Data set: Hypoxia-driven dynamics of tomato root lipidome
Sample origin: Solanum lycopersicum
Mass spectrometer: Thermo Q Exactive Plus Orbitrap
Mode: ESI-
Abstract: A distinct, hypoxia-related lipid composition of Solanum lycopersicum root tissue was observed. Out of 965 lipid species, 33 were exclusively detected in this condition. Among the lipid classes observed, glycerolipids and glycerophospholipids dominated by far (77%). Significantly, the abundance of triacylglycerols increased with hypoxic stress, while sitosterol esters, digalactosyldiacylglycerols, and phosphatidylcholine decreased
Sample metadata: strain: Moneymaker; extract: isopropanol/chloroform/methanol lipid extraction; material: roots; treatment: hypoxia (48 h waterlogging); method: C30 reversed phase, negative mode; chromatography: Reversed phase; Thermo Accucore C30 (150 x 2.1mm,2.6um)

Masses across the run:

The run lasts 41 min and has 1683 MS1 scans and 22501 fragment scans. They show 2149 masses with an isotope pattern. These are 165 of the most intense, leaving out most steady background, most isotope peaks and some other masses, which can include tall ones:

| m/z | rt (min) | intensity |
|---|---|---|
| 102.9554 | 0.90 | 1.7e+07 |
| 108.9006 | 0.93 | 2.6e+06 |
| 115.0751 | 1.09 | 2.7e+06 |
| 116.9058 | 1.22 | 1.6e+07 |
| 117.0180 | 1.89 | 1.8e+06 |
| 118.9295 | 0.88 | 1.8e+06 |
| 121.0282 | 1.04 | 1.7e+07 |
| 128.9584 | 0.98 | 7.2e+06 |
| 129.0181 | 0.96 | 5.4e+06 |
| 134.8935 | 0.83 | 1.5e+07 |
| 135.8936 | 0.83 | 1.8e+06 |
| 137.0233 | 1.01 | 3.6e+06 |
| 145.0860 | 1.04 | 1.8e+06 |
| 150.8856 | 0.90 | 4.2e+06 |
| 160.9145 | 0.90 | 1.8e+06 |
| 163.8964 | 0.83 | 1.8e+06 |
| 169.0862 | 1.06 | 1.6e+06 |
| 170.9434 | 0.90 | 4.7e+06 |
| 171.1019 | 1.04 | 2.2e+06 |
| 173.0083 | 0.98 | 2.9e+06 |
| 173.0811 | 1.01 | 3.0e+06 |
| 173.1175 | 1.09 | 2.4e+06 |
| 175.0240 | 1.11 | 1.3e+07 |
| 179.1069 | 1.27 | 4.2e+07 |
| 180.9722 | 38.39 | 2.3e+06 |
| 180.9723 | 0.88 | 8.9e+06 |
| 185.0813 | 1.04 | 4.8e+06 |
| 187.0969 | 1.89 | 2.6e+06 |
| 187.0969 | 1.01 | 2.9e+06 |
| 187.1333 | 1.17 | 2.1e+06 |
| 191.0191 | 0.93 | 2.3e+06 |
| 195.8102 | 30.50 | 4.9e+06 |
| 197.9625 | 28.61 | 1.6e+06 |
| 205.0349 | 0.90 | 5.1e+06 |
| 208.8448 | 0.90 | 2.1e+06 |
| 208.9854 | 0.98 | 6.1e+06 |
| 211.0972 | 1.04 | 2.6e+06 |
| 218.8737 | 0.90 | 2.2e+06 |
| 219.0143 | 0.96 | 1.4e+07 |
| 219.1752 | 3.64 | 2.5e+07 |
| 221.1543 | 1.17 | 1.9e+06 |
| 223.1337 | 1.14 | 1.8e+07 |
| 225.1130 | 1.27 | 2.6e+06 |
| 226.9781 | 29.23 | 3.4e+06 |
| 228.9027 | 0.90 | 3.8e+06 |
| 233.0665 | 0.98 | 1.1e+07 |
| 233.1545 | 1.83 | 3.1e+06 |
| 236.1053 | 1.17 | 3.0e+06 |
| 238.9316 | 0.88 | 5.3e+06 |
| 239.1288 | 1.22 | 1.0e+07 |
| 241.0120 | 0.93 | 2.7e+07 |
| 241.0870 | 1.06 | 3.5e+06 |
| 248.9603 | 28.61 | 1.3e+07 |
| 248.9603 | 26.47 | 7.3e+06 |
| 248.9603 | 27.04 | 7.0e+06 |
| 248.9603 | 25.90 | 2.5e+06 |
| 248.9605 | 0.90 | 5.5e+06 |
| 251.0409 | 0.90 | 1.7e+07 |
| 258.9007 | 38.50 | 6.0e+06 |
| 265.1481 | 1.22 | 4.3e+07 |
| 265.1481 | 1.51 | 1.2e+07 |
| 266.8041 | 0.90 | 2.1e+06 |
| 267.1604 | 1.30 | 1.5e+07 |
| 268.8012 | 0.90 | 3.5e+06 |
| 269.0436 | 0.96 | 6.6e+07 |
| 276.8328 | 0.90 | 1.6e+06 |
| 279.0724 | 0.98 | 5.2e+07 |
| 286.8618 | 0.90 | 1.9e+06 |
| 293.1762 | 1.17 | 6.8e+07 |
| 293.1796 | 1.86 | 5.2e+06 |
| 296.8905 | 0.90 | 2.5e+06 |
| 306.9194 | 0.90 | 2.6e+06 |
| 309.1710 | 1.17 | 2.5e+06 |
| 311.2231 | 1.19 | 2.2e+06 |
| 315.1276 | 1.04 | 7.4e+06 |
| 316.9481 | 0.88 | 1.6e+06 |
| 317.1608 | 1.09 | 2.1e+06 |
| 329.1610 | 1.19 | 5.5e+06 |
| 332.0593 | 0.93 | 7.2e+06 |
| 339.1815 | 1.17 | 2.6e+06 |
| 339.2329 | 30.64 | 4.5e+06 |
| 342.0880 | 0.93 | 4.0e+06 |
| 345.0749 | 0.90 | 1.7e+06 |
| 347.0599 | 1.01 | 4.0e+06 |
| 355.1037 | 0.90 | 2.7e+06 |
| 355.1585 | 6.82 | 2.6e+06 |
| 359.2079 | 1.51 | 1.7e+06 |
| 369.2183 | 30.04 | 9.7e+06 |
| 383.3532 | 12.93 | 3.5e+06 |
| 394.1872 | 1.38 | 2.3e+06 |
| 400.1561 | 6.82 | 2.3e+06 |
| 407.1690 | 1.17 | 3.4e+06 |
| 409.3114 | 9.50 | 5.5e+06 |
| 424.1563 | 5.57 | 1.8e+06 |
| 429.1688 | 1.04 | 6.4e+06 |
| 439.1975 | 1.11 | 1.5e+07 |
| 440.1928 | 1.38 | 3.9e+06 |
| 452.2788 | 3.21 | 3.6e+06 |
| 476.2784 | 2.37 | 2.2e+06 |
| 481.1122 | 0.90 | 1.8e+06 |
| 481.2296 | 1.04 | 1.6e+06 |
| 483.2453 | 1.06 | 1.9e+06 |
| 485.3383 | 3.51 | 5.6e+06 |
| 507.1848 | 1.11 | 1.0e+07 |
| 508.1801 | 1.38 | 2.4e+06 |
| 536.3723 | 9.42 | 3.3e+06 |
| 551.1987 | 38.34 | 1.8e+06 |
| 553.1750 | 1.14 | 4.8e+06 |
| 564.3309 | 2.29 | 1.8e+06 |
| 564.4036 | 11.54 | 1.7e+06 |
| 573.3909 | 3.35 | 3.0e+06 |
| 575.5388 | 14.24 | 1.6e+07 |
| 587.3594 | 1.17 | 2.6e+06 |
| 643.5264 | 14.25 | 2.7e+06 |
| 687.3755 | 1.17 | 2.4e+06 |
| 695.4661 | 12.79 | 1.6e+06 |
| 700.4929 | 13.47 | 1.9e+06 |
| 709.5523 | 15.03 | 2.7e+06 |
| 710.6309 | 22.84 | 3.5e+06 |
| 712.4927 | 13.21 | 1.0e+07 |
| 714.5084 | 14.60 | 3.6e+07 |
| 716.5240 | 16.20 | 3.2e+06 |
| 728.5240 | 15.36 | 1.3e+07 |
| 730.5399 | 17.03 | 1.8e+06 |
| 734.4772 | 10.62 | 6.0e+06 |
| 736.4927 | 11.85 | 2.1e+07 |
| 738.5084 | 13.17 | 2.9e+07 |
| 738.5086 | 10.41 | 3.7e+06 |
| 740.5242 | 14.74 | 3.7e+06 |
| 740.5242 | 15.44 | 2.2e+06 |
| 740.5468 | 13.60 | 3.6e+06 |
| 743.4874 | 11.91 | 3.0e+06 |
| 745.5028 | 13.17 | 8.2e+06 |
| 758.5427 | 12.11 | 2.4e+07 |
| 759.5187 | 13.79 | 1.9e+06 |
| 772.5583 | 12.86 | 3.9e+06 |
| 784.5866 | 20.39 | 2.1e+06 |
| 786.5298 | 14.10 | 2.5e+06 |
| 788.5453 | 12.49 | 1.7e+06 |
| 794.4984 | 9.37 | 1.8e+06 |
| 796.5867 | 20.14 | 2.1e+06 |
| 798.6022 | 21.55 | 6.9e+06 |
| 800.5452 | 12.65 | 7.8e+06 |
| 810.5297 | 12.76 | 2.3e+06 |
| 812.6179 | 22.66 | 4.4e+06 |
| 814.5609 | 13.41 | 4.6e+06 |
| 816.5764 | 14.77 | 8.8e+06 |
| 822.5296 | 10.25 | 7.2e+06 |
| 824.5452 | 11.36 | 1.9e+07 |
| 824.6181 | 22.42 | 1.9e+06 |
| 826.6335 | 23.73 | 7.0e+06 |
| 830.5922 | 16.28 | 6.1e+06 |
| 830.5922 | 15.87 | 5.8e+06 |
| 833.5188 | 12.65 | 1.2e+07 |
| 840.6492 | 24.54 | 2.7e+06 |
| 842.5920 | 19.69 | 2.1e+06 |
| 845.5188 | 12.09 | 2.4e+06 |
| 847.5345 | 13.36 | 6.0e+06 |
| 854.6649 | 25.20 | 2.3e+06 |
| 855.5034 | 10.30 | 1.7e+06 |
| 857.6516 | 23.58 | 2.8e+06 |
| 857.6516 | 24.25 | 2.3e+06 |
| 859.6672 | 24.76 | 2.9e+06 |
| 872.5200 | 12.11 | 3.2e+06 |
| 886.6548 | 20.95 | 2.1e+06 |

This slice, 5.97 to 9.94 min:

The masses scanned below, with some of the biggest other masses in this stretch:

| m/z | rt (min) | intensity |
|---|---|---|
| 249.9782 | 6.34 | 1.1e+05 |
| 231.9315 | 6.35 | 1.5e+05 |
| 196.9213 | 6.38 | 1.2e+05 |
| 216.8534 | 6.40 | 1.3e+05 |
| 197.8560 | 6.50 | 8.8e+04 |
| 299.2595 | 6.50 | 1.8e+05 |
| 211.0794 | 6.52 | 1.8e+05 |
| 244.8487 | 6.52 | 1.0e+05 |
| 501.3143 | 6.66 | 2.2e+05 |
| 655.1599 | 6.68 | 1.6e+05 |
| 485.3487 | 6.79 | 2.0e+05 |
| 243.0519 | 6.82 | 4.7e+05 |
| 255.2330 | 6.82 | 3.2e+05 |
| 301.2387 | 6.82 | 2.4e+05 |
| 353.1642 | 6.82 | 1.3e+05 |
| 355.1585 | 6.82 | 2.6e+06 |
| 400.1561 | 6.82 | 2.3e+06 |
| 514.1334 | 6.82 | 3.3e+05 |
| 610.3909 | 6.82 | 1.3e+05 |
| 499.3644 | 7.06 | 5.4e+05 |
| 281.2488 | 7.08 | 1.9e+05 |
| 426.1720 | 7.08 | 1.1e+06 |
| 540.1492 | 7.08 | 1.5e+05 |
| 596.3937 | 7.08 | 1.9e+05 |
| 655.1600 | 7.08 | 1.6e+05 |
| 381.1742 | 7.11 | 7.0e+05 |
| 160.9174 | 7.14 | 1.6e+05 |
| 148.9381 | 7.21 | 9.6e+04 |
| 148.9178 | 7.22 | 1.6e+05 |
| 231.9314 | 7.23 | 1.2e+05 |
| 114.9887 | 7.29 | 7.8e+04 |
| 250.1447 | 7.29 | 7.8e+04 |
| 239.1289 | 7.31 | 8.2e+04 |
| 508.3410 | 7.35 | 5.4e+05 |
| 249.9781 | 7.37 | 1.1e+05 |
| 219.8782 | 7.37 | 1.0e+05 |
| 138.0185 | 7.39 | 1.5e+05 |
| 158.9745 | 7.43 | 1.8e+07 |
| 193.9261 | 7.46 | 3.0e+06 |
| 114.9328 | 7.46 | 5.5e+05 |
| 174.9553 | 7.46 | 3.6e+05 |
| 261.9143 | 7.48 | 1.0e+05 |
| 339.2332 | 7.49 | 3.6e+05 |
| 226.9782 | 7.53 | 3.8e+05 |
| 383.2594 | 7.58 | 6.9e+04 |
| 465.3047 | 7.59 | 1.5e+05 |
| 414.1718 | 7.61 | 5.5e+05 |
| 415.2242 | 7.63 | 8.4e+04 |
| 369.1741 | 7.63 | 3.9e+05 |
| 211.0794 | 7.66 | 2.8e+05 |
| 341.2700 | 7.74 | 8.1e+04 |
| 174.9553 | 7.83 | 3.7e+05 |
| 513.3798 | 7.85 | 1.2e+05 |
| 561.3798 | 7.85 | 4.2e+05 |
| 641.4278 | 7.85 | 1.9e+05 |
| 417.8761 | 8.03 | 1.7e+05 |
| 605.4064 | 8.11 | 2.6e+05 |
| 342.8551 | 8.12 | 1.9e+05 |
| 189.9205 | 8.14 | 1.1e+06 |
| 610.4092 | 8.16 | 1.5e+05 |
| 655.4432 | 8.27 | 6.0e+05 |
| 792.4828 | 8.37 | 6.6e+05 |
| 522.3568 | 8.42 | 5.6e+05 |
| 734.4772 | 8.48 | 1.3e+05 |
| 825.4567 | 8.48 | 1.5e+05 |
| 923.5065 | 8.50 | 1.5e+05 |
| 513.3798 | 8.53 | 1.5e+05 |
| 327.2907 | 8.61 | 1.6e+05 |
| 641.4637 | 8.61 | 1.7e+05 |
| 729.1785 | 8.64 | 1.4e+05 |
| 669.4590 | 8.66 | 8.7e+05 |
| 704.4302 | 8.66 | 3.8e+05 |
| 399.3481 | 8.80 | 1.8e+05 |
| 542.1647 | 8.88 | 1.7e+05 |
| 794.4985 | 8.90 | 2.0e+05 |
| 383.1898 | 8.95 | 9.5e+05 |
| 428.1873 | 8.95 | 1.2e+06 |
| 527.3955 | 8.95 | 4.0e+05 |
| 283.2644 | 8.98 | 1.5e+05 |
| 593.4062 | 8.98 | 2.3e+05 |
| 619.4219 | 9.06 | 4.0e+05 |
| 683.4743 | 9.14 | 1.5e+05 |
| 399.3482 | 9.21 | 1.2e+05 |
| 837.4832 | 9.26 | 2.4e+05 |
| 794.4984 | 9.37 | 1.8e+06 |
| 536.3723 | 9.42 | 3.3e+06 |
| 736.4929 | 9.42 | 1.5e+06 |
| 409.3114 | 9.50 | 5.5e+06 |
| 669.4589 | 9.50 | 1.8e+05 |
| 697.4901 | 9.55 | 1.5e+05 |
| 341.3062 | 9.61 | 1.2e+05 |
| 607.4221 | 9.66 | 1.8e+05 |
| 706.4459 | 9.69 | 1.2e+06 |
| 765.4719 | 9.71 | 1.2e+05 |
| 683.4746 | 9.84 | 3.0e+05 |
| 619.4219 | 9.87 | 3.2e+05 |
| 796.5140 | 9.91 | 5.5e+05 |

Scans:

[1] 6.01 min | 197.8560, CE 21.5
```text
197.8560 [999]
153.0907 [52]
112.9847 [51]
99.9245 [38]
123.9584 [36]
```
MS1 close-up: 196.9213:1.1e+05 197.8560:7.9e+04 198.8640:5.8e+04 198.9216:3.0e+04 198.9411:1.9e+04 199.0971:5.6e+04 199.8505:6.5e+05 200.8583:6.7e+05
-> Reads as inorganic or metal-containing ion.

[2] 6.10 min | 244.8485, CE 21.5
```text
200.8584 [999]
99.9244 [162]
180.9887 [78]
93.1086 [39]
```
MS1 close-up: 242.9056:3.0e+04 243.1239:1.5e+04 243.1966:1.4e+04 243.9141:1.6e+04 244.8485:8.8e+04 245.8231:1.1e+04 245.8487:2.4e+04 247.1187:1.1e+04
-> Reads as inorganic or metal-containing ion. A better scan would help confirm this.

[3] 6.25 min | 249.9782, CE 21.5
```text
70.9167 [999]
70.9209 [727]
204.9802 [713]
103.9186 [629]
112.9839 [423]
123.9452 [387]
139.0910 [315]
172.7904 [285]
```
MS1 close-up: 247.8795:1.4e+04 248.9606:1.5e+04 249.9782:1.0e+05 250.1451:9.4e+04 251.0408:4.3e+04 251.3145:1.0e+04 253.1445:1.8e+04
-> Reads as inorganic or metal-containing ion.

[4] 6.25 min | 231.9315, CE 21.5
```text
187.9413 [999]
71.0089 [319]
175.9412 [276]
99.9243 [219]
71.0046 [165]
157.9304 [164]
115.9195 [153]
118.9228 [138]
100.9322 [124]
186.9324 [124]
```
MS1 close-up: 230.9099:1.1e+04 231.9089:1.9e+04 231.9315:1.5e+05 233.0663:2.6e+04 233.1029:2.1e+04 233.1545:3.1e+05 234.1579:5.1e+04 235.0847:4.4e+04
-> Reads as inorganic or metal-containing ion.

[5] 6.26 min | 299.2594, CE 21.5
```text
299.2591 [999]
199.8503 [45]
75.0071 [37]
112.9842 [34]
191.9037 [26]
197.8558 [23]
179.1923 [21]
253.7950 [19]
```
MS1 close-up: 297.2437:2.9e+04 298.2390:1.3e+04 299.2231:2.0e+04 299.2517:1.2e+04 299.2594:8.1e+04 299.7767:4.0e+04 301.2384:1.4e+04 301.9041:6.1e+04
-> C18H35O3-; most likely C18H36O3 as [M-H]-. No structure assigned.

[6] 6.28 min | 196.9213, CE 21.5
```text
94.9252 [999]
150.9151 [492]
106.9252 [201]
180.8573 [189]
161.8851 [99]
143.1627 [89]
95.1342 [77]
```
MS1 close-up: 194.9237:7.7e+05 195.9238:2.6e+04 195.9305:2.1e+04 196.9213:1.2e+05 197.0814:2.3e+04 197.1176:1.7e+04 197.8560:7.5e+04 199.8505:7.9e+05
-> Reads as inorganic or metal-containing ion. A better scan would help confirm this.

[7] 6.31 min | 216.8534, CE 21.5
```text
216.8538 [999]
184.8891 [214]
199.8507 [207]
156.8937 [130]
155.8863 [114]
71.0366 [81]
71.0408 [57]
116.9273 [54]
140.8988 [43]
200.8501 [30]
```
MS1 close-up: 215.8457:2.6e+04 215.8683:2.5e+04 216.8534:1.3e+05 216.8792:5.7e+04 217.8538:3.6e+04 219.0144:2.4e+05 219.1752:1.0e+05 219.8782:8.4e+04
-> Reads as inorganic or metal-containing ion.

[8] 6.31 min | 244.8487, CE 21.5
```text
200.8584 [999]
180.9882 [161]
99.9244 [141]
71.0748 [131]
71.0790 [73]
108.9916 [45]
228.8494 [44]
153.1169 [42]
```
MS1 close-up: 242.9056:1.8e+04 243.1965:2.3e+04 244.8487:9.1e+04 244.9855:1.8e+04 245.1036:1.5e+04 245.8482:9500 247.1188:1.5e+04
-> Reads as inorganic or metal-containing ion. A better scan would help confirm this.

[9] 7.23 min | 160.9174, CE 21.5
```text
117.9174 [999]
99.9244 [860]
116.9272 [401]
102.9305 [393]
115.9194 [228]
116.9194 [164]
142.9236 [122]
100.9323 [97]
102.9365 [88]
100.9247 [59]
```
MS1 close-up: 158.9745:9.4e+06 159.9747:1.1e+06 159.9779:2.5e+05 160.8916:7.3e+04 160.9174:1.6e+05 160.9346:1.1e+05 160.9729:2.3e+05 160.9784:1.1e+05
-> Reads as inorganic or metal-containing ion. The spectrum may be mixed.

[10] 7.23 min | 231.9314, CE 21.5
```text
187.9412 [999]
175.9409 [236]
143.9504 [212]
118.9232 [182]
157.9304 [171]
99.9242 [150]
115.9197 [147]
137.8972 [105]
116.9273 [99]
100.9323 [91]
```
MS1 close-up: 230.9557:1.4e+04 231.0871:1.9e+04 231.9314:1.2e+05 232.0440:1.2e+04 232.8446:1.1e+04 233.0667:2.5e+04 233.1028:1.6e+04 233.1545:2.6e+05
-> Reads as inorganic or metal-containing ion.

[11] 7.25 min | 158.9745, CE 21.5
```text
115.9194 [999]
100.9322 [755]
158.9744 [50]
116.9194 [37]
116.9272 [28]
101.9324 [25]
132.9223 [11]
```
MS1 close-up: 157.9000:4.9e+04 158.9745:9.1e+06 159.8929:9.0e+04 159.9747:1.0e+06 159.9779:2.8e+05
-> Reads as inorganic or metal-containing ion.

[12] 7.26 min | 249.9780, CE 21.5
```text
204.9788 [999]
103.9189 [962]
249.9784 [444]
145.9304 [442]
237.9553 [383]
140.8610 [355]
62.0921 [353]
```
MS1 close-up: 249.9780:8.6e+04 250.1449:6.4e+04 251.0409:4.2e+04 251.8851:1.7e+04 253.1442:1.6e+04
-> Reads as inorganic or metal-containing ion.

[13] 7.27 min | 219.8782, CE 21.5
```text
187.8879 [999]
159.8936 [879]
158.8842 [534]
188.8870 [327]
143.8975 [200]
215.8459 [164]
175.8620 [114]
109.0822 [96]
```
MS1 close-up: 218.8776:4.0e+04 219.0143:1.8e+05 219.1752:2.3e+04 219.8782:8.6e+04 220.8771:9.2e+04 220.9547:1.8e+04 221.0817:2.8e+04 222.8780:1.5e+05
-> Reads as inorganic or metal-containing ion.

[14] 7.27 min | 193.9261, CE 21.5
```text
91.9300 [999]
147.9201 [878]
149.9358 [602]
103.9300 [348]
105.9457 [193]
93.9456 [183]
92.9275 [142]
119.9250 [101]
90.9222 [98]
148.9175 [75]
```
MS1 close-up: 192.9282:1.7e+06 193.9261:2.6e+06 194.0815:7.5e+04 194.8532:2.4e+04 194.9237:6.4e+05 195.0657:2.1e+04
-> Reads as inorganic or metal-containing ion.

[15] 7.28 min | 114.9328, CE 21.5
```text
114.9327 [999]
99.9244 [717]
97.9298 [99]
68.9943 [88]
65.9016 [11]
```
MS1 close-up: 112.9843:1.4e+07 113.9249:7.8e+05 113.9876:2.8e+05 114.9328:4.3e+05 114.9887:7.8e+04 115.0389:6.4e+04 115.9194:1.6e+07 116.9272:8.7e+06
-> Reads as inorganic or metal-containing ion. A better scan would help confirm this.

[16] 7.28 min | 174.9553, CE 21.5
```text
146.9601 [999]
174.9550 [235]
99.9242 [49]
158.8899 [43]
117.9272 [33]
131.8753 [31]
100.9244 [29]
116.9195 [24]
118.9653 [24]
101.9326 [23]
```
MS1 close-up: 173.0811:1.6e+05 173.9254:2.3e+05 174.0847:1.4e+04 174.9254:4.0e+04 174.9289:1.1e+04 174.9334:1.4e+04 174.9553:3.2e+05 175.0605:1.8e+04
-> Reads as inorganic or metal-containing ion.

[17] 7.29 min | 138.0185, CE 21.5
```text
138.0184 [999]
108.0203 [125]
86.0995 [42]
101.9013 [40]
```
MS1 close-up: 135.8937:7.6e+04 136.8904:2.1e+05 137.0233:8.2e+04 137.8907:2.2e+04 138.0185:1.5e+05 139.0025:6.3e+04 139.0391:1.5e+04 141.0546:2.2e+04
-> Reads as inorganic or metal-containing ion. A better scan would help confirm this.

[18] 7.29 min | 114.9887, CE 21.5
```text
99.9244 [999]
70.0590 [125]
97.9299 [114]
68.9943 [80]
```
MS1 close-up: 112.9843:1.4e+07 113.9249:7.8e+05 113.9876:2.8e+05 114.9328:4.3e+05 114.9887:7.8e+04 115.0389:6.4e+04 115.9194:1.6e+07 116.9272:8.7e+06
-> Reads as inorganic or metal-containing ion. A better scan would help confirm this. The spectrum may be mixed.

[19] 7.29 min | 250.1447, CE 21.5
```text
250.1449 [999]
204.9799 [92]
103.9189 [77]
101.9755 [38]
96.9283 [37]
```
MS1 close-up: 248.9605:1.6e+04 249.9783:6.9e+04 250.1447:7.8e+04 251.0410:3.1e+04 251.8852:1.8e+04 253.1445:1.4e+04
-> Reads as inorganic or metal-containing ion. A better scan would help confirm this.

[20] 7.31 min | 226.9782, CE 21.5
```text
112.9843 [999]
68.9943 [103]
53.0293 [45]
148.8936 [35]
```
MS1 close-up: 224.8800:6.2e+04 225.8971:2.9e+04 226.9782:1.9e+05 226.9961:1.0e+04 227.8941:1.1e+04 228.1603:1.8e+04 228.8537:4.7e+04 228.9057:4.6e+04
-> Reads as inorganic or metal-containing ion.

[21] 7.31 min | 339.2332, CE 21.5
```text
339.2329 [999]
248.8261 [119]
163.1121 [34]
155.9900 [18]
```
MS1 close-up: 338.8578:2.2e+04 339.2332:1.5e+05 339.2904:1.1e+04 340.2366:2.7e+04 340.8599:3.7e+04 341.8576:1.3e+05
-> Tentative composition C23H31O2-.

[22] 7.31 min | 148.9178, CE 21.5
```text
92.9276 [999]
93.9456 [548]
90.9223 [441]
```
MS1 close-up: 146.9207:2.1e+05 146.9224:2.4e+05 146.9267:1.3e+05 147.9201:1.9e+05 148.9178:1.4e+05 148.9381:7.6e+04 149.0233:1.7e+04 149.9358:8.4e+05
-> Reads as inorganic or metal-containing ion.

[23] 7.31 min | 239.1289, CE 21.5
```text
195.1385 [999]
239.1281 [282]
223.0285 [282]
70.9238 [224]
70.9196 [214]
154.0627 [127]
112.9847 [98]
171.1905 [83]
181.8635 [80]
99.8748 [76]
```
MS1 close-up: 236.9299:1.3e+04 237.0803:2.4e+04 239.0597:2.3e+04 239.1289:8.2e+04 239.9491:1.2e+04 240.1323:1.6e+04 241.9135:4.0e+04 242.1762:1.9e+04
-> Tentative composition C13H19O4-. A better scan would help confirm this.
Annotated peaks: 239.1281 = C13H19O4- (precursor); 195.1385 = C12H19O2- loss of CO2; 154.0627 = C8H10O3-•

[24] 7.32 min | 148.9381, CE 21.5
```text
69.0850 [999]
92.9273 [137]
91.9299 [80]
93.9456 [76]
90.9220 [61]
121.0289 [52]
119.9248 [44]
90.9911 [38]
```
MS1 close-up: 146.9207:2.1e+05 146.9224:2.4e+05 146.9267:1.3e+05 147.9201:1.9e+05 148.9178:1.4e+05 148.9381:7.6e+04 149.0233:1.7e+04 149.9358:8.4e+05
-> Reads as inorganic or metal-containing ion. A better scan would help confirm this. The spectrum may be mixed.

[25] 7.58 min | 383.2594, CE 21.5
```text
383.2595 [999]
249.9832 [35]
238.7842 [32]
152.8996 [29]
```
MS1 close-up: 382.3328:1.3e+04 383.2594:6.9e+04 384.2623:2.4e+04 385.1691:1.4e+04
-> Tentative composition C25H35O3-.

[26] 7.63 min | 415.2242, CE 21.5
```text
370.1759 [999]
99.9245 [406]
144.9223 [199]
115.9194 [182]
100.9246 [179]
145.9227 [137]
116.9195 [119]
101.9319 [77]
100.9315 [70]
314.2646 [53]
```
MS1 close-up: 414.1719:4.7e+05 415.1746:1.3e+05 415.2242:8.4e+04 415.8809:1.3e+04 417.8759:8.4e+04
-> Tentative composition C23H31N2O5-. A better scan would help confirm this. Some main peaks are unassigned, so the spectrum may be mixed. The spectrum may be mixed.

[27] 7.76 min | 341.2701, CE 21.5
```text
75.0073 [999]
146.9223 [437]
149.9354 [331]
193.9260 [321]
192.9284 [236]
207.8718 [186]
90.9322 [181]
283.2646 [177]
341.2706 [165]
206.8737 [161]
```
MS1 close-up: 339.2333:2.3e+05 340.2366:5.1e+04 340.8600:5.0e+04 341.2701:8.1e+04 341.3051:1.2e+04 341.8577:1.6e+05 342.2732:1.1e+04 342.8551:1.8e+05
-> C20H37O4-; most likely C20H38O4 as [M-H]-. No structure assigned. Some main peaks are unassigned, so the spectrum may be mixed. The spectrum may be mixed.

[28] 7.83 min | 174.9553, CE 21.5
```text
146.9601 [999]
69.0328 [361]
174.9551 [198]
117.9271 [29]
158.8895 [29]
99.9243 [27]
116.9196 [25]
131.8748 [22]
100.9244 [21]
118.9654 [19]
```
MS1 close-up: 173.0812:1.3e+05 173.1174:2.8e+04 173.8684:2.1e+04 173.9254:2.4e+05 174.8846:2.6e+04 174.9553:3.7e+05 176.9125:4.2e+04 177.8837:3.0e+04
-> Reads as inorganic or metal-containing ion. A better scan would help confirm this.

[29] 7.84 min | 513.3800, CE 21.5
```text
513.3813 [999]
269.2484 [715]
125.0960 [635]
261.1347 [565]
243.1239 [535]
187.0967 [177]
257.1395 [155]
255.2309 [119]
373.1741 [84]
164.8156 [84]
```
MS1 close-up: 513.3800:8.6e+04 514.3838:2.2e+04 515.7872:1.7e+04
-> The ion is C29H53O7-.
Annotated peaks: 513.3813 = C29H53O7- (precursor); 269.2484 = C17H33O2-; 261.1347 = C12H21O6-; 257.1395 = C13H21O5-; 243.1239 = C12H19O5-; 187.0967 = C9H15O4-

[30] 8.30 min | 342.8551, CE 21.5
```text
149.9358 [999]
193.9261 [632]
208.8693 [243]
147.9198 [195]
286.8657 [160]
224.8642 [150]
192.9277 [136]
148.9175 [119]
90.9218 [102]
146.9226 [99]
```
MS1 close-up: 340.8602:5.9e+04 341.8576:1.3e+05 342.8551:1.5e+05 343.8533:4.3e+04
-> Reads as inorganic or metal-containing ion.

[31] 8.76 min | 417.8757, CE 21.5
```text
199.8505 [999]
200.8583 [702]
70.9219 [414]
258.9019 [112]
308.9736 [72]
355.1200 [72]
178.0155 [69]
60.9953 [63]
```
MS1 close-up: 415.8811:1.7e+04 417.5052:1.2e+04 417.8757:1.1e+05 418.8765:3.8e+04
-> Reads as inorganic or metal-containing ion.

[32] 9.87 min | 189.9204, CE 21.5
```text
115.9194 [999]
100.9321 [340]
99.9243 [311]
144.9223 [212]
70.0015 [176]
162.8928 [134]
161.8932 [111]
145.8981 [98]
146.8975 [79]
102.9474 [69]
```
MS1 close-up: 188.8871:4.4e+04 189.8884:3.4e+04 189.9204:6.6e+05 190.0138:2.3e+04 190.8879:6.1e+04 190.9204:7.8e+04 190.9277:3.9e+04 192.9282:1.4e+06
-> Reads as inorganic or metal-containing ion.

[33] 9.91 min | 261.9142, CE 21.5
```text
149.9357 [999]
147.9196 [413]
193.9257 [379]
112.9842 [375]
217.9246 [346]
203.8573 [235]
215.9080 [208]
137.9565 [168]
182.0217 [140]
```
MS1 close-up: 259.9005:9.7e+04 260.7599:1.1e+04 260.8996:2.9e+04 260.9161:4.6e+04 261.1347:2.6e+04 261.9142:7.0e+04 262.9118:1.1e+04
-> Reads as inorganic or metal-containing ion.

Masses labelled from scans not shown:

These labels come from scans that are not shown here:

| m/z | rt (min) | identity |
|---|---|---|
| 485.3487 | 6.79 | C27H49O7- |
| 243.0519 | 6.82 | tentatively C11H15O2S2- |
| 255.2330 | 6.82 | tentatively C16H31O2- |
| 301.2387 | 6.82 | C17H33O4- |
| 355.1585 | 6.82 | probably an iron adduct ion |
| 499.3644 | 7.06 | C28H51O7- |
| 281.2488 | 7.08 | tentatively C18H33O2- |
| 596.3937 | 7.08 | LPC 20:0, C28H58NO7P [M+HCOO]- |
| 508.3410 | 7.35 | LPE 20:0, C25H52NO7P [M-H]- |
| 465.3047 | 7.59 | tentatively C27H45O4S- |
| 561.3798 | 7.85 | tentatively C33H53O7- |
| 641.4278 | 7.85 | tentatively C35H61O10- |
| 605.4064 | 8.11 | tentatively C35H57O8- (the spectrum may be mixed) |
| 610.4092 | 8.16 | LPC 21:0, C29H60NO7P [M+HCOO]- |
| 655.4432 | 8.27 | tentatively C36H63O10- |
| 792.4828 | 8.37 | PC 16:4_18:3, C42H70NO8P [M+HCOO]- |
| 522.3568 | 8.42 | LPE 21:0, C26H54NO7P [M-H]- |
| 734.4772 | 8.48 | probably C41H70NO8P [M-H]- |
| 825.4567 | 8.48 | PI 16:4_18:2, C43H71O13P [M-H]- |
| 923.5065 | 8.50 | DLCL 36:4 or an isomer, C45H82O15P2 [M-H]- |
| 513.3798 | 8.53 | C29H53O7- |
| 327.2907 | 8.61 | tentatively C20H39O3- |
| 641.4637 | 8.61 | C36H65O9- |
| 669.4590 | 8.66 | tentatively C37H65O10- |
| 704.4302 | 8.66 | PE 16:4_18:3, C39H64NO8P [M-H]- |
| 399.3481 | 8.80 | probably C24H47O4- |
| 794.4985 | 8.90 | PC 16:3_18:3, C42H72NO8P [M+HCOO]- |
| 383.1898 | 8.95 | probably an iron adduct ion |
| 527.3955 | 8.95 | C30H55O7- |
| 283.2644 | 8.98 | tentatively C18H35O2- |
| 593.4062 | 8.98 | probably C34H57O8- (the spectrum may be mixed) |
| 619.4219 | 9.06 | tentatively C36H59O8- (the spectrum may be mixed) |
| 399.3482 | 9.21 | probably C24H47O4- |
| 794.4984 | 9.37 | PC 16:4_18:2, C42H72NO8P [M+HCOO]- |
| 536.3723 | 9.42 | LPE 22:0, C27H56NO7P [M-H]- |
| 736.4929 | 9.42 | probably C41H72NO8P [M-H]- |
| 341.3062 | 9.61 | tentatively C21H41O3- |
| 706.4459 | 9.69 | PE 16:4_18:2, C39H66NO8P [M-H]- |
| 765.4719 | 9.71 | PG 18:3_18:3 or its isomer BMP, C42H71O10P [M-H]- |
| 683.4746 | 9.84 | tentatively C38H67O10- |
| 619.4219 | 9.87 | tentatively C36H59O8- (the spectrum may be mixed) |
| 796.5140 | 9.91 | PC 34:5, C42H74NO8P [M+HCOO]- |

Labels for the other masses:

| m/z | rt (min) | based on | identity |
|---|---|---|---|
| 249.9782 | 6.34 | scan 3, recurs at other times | probably an inorganic or metal-containing ion (perhaps background, or a peak's tail) |
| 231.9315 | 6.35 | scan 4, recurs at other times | probably an inorganic or metal-containing ion (perhaps background, or a peak's tail) |
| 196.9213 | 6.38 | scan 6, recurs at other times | probably an inorganic or metal-containing ion (perhaps background, or a peak's tail) |
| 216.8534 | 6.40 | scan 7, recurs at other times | probably an inorganic or metal-containing ion (perhaps background, or a peak's tail) |
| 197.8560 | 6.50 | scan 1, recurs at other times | probably an inorganic or metal-containing ion (perhaps background, or a peak's tail) |
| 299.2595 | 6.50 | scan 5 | probably C18H36O3 [M-H]- |
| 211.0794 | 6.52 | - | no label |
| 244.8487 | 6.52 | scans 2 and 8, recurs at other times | probably an inorganic or metal-containing ion (perhaps background, or a peak's tail) |
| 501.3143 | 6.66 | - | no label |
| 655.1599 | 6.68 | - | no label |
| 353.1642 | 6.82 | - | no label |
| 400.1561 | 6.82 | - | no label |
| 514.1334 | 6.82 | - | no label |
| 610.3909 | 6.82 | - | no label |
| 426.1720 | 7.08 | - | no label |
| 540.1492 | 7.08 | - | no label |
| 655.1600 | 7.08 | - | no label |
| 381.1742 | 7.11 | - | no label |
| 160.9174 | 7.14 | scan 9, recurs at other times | probably an inorganic or metal-containing ion (perhaps background, or a peak's tail) |
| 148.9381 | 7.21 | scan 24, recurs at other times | probably an inorganic or metal-containing ion (perhaps background, or a peak's tail) |
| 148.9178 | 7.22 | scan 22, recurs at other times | probably an inorganic or metal-containing ion (perhaps background, or a peak's tail) |
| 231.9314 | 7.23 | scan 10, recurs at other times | probably an inorganic or metal-containing ion (perhaps background, or a peak's tail) |
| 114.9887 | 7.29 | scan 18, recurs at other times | probably an inorganic or metal-containing ion (perhaps background, or a peak's tail) |
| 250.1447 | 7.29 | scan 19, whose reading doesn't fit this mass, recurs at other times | no label (perhaps background, or a peak's tail) |
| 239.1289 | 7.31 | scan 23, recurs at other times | tentatively C13H19O4- (perhaps background, or a peak's tail) |
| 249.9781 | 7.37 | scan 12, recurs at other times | probably an inorganic or metal-containing ion (perhaps background, or a peak's tail) |
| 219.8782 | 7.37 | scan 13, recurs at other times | probably an inorganic or metal-containing ion (perhaps background, or a peak's tail) |
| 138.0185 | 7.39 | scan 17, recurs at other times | probably an inorganic or metal-containing ion (perhaps background, or a peak's tail) |
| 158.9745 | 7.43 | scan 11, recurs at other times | probably an inorganic or metal-containing ion (perhaps background, or a peak's tail) |
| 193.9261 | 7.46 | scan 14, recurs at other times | probably an inorganic or metal-containing ion (perhaps background, or a peak's tail) |
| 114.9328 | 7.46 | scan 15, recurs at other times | probably an inorganic or metal-containing ion (perhaps background, or a peak's tail) |
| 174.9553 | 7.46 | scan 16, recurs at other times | probably an inorganic or metal-containing ion (perhaps background, or a peak's tail) |
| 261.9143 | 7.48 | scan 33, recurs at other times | probably an inorganic or metal-containing ion (perhaps background, or a peak's tail) |
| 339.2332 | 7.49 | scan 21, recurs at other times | tentatively C23H31O2- (perhaps background, or a peak's tail) |
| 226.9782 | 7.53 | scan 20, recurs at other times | probably an inorganic or metal-containing ion (perhaps background, or a peak's tail) |
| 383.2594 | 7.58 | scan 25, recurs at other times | tentatively C25H35O3- (perhaps background, or a peak's tail) |
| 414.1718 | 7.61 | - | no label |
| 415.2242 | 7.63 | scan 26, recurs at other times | tentatively C23H31N2O5- (the spectrum may be mixed) (perhaps background, or a peak's tail) |
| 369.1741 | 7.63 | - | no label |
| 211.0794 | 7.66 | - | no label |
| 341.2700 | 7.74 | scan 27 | probably C20H38O4 [M-H]- (the spectrum may be mixed) |
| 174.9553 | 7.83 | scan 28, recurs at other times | probably an inorganic or metal-containing ion (perhaps background, or a peak's tail) |
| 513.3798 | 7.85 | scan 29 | C29H53O7- |
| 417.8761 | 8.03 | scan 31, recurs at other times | probably an inorganic or metal-containing ion (perhaps background, or a peak's tail) |
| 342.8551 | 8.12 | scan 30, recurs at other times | probably an inorganic or metal-containing ion (perhaps background, or a peak's tail) |
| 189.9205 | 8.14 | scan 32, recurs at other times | probably an inorganic or metal-containing ion (perhaps background, or a peak's tail) |
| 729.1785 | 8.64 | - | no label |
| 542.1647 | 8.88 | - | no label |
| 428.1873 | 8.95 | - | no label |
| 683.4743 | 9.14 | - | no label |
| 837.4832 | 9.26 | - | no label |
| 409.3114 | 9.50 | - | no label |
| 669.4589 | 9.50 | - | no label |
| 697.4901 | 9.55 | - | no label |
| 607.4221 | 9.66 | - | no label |